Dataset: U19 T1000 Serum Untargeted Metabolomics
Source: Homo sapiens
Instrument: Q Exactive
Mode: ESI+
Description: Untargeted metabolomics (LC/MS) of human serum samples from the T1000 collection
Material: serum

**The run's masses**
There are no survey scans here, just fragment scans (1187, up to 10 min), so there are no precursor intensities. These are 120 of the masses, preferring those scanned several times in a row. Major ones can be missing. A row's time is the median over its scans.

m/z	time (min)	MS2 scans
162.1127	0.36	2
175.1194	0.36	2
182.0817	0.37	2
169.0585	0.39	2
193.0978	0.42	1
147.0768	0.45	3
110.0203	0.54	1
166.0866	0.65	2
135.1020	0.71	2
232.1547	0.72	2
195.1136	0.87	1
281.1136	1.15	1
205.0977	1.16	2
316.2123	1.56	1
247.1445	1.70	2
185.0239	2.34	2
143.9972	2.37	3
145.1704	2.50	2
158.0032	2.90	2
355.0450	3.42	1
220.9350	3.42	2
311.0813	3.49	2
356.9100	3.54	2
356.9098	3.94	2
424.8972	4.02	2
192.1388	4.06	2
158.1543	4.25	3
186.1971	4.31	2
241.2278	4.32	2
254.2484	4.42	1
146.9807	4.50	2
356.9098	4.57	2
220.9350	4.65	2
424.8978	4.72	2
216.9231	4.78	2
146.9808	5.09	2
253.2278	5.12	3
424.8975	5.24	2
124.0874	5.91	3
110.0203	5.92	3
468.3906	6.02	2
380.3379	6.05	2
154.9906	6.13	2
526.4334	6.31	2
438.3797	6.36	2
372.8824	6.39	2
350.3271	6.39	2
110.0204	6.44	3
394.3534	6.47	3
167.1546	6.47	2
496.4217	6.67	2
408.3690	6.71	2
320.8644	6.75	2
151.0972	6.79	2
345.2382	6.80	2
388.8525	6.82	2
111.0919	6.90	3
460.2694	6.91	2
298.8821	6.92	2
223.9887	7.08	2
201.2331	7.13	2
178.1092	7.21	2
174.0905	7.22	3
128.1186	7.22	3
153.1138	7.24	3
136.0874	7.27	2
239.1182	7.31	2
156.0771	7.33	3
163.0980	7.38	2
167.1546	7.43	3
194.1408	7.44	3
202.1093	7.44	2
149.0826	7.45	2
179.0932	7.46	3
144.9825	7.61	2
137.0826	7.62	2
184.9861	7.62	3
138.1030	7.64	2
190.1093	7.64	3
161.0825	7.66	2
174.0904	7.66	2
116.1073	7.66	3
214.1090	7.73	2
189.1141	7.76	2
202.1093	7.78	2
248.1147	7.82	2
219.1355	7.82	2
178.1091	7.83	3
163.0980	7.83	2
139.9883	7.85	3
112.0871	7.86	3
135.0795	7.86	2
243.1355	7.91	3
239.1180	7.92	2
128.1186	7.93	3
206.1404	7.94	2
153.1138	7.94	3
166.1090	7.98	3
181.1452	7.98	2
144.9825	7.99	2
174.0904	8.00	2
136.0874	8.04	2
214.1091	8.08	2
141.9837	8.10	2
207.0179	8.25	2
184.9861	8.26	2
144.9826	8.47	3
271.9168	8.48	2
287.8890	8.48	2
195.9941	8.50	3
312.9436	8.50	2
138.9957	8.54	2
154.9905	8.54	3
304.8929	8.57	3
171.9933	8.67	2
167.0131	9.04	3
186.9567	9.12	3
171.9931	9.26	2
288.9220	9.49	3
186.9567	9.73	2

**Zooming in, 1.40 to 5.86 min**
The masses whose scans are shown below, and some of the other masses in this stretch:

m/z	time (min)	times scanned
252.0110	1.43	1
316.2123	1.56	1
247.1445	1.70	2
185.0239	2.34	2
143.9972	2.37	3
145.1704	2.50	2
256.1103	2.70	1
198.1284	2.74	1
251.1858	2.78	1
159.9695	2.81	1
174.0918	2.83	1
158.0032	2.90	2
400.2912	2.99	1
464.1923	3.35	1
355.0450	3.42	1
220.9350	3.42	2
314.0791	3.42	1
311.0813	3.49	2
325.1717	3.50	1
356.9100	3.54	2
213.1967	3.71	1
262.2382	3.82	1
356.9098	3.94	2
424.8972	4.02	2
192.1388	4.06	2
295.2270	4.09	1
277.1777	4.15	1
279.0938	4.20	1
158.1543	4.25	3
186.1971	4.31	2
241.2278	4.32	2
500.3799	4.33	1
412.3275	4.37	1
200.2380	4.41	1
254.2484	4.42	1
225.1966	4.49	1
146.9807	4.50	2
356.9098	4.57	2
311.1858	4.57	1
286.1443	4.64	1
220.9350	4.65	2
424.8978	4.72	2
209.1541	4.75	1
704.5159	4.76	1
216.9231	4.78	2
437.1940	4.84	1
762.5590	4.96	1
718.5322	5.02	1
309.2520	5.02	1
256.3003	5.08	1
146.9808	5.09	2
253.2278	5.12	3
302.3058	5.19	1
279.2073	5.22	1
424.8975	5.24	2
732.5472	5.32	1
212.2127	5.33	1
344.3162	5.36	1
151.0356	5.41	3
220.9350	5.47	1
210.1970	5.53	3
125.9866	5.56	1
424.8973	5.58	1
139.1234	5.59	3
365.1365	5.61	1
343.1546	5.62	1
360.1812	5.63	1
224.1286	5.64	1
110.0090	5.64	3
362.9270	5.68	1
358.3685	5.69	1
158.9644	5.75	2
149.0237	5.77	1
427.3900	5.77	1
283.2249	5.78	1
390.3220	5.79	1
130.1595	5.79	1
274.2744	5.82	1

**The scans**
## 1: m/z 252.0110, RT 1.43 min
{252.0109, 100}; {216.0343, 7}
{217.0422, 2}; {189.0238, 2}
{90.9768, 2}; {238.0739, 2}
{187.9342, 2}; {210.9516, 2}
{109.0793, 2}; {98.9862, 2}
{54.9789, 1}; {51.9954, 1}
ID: Likely formula C9H6ClN5S ([M+H]+, ion C9H7ClN5S+).

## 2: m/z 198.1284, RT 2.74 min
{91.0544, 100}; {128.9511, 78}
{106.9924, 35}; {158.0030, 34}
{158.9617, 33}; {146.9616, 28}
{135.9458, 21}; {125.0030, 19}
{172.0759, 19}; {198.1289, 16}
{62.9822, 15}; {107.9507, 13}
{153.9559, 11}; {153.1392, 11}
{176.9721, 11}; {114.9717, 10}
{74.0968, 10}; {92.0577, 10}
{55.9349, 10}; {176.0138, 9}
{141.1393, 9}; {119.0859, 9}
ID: Best ion formula, uncertain: C14H16N+. Much of the strong signal is not assigned to this ion.

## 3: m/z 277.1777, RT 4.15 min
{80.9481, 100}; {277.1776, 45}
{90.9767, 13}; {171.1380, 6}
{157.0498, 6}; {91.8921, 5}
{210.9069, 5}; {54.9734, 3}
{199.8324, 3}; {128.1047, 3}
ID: Best ion formula, uncertain: C15H26NaO3+. This ion alone may not settle the call. Much of the strong signal is not assigned to this ion.

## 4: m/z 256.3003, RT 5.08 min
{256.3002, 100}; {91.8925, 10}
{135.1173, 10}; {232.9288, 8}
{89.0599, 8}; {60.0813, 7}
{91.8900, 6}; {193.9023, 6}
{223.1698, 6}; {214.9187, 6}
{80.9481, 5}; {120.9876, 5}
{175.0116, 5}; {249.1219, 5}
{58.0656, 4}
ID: Best ion formula, uncertain: C17H38N+.

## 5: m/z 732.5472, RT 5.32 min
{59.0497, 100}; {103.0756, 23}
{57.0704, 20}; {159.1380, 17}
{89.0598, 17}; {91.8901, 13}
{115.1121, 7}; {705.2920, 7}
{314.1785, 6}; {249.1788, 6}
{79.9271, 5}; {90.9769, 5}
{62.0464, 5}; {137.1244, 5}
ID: Likely formula C36H74O13 ([M+NH4]+, ion C36H78NO13+). Likely class: Organooxygen compounds.
Peak formulas, by exact mass:
57.0704 = C4H9+
59.0497 = C3H7O+
89.0598 = C4H9O2+
103.0756 = C5H11O2+
115.1121 = C7H15O+
159.1380 = C9H19O2+

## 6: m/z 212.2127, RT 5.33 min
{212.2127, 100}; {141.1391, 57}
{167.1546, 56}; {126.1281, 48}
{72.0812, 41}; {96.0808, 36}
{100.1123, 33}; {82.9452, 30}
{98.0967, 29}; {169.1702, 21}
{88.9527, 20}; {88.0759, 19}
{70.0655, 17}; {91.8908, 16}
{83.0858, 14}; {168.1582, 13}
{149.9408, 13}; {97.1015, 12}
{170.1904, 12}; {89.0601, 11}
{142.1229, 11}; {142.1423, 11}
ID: Best ion formula, uncertain: C12H26N3+.
Peak formulas, by exact mass:
70.0655 = C4H8N+
72.0812 = C4H10N+
83.0858 = C6H11+
96.0808 = C6H10N+
97.1015 = C7H13+
98.0967 = C6H12N+
100.1123 = C6H14N+
126.1281 = C8H16N+
141.1391 = C8H17N2+
167.1546 = C10H19N2+
169.1702 = C10H21N2+
170.1904 = C11H24N+
212.2127 = C12H26N3+ (precursor)

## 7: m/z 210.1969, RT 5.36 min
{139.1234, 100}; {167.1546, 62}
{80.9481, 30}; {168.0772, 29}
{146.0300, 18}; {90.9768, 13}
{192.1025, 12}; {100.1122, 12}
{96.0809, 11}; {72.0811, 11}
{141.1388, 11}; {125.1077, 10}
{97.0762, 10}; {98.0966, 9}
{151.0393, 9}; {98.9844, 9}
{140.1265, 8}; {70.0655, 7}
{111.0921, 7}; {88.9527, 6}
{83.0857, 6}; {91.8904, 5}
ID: Best ion formula, uncertain: C12H24N3+.
Peak formulas, by exact mass:
70.0655 = C4H8N+
72.0811 = C4H10N+
83.0857 = C6H11+
96.0809 = C6H10N+
97.0762 = C5H9N2+
98.0966 = C6H12N+
100.1122 = C6H14N+
111.0921 = C6H11N2+
125.1077 = C7H13N2+
139.1234 = C8H15N2+
141.1388 = C8H17N2+
167.1546 = C10H19N2+

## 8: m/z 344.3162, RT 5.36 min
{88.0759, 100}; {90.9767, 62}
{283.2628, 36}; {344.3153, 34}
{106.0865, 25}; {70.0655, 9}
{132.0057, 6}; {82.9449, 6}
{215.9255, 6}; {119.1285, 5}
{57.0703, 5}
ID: Tentatively N,N-bis(2-hydroxyethyl)hexadecanamide, CCCCCCCCCCCCCCCC(=O)N(CCO)CCO or a related isomer (C20H41NO3, [M+H]+). Likely class: Fatty Acyls.
Peak formulas, by exact mass:
57.0703 = C4H9+
70.0655 = C4H8N+
88.0759 = C4H10NO+
106.0865 = C4H12NO2+
283.2628 = C18H35O2+
344.3153 = C20H42NO3+ (precursor)

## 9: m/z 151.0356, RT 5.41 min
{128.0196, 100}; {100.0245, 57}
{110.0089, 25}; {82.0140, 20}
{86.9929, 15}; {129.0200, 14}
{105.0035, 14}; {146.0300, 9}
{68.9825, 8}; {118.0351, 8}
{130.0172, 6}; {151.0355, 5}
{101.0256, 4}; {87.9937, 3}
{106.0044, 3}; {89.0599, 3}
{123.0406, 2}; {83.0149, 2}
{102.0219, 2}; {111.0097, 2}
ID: Likely magnesium adduct ion: MgC5H7N2O2+.

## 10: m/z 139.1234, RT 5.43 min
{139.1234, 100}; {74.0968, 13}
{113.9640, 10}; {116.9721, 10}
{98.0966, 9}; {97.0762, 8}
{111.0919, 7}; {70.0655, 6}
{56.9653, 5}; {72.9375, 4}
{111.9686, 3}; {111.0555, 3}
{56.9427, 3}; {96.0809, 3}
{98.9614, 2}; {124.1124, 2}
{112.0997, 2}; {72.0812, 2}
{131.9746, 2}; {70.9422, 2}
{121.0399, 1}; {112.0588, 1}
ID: Best ion formula, uncertain: C8H15N2+. A better scan would help confirm this.
Peak formulas, by exact mass:
70.0655 = C4H8N+
72.0812 = C4H10N+
74.0968 = C4H12N+
96.0809 = C6H10N+
97.0762 = C5H9N2+
98.0966 = C6H12N+
111.0919 = C6H11N2+
139.1234 = C8H15N2+ (precursor)

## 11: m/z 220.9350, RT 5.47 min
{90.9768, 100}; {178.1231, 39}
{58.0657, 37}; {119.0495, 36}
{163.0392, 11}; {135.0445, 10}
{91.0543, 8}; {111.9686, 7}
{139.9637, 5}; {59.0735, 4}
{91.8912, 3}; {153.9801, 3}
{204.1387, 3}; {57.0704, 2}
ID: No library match. No formula scored well.

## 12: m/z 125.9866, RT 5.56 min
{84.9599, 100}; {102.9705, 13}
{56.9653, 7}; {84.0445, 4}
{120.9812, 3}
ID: Likely calcium adduct ion: CaC3H4NO2+.

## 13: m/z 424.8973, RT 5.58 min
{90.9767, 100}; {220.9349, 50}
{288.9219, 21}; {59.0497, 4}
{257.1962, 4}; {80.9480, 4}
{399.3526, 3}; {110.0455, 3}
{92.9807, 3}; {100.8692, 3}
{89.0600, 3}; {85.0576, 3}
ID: Reads as inorganic or metal-containing ion. A better scan would help confirm this.

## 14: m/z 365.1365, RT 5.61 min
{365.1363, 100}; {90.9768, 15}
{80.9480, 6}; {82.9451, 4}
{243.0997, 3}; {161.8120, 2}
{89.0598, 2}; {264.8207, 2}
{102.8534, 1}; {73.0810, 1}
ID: Best ion formula, uncertain: C20H22NaO5+. This ion alone may not settle the call.

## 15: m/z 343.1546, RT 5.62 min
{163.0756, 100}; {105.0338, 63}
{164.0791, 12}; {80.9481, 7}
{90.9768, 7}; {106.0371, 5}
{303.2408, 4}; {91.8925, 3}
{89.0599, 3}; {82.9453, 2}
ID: Likely Di(propylene glycol) dibenzoate, CC(COCC(C)OC(=O)c1ccccc1)OC(=O)c1ccccc1 or a close isomer (C20H22O5, [M+H]+). Likely class: Benzene and substituted derivatives. A better scan would help confirm this.
Peak formulas, by exact mass:
105.0338 = C7H5O+
163.0756 = C10H11O2+
Chance of each structure for C20H22O5 [M+H]+:
Di(propylene glycol) dibenzoate, CC(COCC(C)OC(=O)c1ccccc1)OC(=O)c1ccccc1: 26%
2-(2-benzoyloxypropoxy)propyl benzoate, CC(COC(=O)c1ccccc1)OCC(C)OC(=O)c1ccccc1: 17%
3-(3-benzoyloxypropoxy)propyl benzoate, O=C(OCCCOCCCOC(=O)c1ccccc1)c1ccccc1: 6%
2-(1-benzoyloxypropan-2-yloxy)propyl benzoate, CC(COC(=O)c1ccccc1)OC(C)COC(=O)c1ccccc1: 3%
not listed: 48%

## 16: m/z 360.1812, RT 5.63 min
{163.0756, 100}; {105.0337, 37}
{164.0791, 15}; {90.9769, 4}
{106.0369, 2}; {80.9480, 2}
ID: Elutes with scan 15, and the two masses fit one molecule, C20H22O5, as [M+H]+ there and [M+NH4]+ here. [M+NH4]+ of C20H22O5; best candidate, uncertain: Di(propylene glycol) dibenzoate, CC(COCC(C)OC(=O)c1ccccc1)OC(=O)c1ccccc1. Likely class: Benzene and substituted derivatives.
Peak formulas, by exact mass:
105.0337 = C7H5O+
163.0756 = C10H11O2+
Chance of each structure for C20H22O5 [M+NH4]+:
Di(propylene glycol) dibenzoate, CC(COCC(C)OC(=O)c1ccccc1)OC(=O)c1ccccc1: 55%
2-(2-benzoyloxypropoxy)propyl benzoate, CC(COC(=O)c1ccccc1)OCC(C)OC(=O)c1ccccc1: 14%
2-(1-benzoyloxypropan-2-yloxy)propyl benzoate, CC(COC(=O)c1ccccc1)OC(C)COC(=O)c1ccccc1: 6%
3-(3-benzoyloxypropoxy)propyl benzoate, O=C(OCCCOCCCOC(=O)c1ccccc1)c1ccccc1: 4%
not listed: 21%

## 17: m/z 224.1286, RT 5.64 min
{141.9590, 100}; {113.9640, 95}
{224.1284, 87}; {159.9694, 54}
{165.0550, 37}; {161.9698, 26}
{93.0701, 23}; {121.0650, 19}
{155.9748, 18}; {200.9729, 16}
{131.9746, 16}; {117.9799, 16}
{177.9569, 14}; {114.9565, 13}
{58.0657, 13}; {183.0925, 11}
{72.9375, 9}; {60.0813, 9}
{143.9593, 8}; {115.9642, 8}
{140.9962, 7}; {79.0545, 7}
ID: The ion is C12H18NO3+. A better scan would help confirm this. Much of the strong signal is not assigned to this ion.

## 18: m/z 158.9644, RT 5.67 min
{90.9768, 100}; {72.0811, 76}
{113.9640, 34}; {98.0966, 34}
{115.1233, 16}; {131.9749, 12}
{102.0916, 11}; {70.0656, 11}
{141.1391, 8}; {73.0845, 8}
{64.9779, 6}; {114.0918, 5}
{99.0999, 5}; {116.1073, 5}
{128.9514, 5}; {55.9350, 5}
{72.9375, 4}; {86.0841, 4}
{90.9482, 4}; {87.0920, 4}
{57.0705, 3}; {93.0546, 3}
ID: Reads as salt cluster ion. A better scan would help confirm this.

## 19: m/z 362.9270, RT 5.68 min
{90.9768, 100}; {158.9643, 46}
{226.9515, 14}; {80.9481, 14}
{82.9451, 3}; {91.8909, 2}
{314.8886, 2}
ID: Reads as salt cluster ion.

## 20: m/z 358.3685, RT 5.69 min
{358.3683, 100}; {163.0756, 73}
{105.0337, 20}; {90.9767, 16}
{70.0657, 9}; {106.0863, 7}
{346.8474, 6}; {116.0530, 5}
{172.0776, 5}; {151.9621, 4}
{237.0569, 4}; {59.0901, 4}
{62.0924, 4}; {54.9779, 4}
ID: Best ion formula, uncertain: C22H48NO2+. A better scan would help confirm this.

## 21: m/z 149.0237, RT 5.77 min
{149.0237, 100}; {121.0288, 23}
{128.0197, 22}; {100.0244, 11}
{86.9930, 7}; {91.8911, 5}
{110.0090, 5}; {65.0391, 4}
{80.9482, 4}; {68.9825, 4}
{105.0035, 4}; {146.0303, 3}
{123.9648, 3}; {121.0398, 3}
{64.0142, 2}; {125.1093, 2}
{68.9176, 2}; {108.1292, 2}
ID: The ion is C8H5O3+. A better scan would help confirm this.

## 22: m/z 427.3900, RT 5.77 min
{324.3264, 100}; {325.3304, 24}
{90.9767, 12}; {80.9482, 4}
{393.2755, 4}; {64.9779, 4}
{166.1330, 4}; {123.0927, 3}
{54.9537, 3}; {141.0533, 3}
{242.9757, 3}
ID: Tentatively carboxymethyl-dimethyl-[3-(octadecanoylamino)propyl]azanium, CCCCCCCCCCCCCCCCCC(=O)NCCC[N+](C)(C)CC(=O)[O-] or a related isomer (C25H50N2O3, [M+H]+).
Peak formulas, by exact mass:
324.3264 = C21H42NO+

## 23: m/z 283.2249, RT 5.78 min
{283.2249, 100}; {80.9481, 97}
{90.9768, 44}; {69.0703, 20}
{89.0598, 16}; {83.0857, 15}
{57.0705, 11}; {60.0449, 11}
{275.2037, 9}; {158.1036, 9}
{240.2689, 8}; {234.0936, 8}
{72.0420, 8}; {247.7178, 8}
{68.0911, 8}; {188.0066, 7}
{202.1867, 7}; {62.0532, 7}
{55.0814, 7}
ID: Best ion formula, uncertain: C15H32NaO3+. This ion alone may not settle the call.

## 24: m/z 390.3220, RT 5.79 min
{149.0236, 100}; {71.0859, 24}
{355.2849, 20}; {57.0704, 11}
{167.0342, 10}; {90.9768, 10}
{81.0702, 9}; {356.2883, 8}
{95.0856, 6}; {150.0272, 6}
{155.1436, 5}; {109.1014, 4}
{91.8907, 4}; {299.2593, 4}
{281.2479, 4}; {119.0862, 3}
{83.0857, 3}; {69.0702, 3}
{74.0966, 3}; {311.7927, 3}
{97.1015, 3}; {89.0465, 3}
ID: Likely formula C21H40O5 ([M+NH4]+, ion C21H44NO5+).

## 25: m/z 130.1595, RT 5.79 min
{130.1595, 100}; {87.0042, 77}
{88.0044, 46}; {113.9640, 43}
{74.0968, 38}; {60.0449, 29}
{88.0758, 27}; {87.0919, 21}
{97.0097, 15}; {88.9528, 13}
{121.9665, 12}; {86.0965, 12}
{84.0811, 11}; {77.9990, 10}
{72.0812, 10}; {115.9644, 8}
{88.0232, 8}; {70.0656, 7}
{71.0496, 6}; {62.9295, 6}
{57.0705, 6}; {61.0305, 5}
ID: Best ion formula, uncertain: C8H20N+. A better scan would help confirm this. Much of the strong signal is not assigned to this ion.

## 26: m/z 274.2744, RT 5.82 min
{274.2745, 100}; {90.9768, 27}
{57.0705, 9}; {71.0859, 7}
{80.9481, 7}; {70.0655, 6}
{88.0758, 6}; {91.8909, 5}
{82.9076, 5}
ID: Likely formula C16H35NO2 ([M+H]+, ion C16H36NO2+).

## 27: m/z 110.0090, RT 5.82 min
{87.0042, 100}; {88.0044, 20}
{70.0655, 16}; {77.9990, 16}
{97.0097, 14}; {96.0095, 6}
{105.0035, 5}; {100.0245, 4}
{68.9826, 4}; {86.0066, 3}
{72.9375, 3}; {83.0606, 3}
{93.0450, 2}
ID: Likely magnesium adduct ion: MgC3H4NO2+.

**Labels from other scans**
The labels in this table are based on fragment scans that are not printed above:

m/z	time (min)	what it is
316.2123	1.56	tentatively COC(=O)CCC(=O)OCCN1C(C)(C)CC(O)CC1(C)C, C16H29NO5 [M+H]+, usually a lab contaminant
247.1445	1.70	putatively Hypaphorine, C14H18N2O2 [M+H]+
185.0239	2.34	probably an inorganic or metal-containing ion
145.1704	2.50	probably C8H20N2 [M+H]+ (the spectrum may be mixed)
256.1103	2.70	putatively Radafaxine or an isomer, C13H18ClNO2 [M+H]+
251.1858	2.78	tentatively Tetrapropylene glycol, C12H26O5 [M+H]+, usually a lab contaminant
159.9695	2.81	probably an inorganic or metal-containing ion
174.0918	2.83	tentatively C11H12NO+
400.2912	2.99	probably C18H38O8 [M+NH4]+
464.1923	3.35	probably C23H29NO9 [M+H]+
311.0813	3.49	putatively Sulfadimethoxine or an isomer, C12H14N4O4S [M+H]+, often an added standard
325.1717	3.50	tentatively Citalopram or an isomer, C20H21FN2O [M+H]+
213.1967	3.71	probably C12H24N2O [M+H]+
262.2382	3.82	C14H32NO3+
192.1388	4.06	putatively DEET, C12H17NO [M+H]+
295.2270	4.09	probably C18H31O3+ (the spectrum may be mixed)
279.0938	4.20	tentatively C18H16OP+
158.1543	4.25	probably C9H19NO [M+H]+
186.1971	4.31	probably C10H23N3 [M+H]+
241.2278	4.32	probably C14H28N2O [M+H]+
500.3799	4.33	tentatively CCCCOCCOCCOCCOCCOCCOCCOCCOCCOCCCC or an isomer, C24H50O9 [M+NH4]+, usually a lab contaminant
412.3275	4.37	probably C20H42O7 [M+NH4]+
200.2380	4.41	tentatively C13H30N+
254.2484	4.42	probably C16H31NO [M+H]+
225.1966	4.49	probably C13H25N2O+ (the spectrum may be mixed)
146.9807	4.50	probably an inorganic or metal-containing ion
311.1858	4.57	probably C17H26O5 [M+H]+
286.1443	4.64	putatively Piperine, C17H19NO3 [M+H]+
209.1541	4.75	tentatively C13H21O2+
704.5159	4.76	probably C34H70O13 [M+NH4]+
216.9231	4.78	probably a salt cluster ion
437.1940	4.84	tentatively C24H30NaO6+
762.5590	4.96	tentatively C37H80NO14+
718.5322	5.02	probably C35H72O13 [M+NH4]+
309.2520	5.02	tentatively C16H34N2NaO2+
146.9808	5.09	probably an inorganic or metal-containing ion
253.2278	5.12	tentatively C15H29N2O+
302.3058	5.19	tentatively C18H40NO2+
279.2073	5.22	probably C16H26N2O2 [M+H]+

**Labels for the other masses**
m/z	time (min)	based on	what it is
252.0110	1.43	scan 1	probably C9H6ClN5S [M+H]+
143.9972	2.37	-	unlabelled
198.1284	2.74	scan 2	tentatively C14H16N+ (the spectrum may be mixed)
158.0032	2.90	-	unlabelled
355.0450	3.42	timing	probably [M+2Na-H]+ of the molecule that gives 311.0813 (putatively Sulfadimethoxine or an isomer), often an added standard
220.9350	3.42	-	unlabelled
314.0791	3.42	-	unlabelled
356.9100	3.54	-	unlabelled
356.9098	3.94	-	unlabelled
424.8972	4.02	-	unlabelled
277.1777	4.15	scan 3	tentatively C15H26NaO3+ (the spectrum may be mixed)
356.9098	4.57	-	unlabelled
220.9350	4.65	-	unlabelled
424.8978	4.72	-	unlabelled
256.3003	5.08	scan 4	tentatively C17H38N+
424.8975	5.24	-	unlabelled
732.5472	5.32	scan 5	probably C36H74O13 [M+NH4]+
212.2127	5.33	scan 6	tentatively C12H26N3+
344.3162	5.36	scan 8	tentatively N,N-bis(2-hydroxyethyl)hexadecanamide or an isomer, C20H41NO3 [M+H]+, usually a lab contaminant
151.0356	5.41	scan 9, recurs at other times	probably a magnesium adduct ion (perhaps background, or a peak's tail)
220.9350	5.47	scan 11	unlabelled
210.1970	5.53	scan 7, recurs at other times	tentatively C12H24N3+ (perhaps background, or a peak's tail)
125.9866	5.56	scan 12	probably a calcium adduct ion
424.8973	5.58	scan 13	probably an inorganic or metal-containing ion
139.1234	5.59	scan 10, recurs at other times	tentatively C8H15N2+ (perhaps background, or a peak's tail)
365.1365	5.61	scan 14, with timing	probably [M+Na]+ of the molecule that gives 343.1546 (likely Di(propylene glycol) dibenzoate or an isomer), usually a lab contaminant
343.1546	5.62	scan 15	likely Di(propylene glycol) dibenzoate or an isomer, C20H22O5 [M+H]+, usually a lab contaminant
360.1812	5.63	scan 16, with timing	probably [M+NH4]+ of the molecule that gives 343.1546 (likely Di(propylene glycol) dibenzoate or an isomer), usually a lab contaminant
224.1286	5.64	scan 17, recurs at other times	probably C12H18NO3+ (the spectrum may be mixed) (perhaps background, or a peak's tail)
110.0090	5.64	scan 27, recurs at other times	probably a magnesium adduct ion (perhaps background, or a peak's tail)
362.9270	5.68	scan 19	probably a salt cluster ion
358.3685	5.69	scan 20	tentatively C22H48NO2+
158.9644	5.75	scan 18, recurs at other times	probably a salt cluster ion (perhaps background, or a peak's tail)
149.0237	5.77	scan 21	probably C8H5O3+
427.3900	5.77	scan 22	tentatively carboxymethyl-dimethyl-[3-(octadecanoylamino)propyl]azanium or an isomer, C25H50N2O3 [M+H]+, usually a lab contaminant
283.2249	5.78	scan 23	tentatively C15H32NaO3+
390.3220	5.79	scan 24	probably C21H40O5 [M+NH4]+
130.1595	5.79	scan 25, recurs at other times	tentatively C8H20N+ (the spectrum may be mixed) (perhaps background, or a peak's tail)
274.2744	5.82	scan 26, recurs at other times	probably C16H35NO2 [M+H]+ (perhaps background, or a peak's tail)

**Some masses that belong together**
- At 3.49 min, 2 masses probably come from one molecule, putatively Sulfadimethoxine or an isomer (C12H14N4O4S), often an added standard: 311.0813 [M+H]+ and 355.0450 [M+2Na-H]+.
- At 5.62 min, 3 masses probably come from one molecule, likely Di(propylene glycol) dibenzoate or an isomer (C20H22O5), usually a lab contaminant: 343.1546 [M+H]+, 365.1365 [M+Na]+ and 360.1812 [M+NH4]+.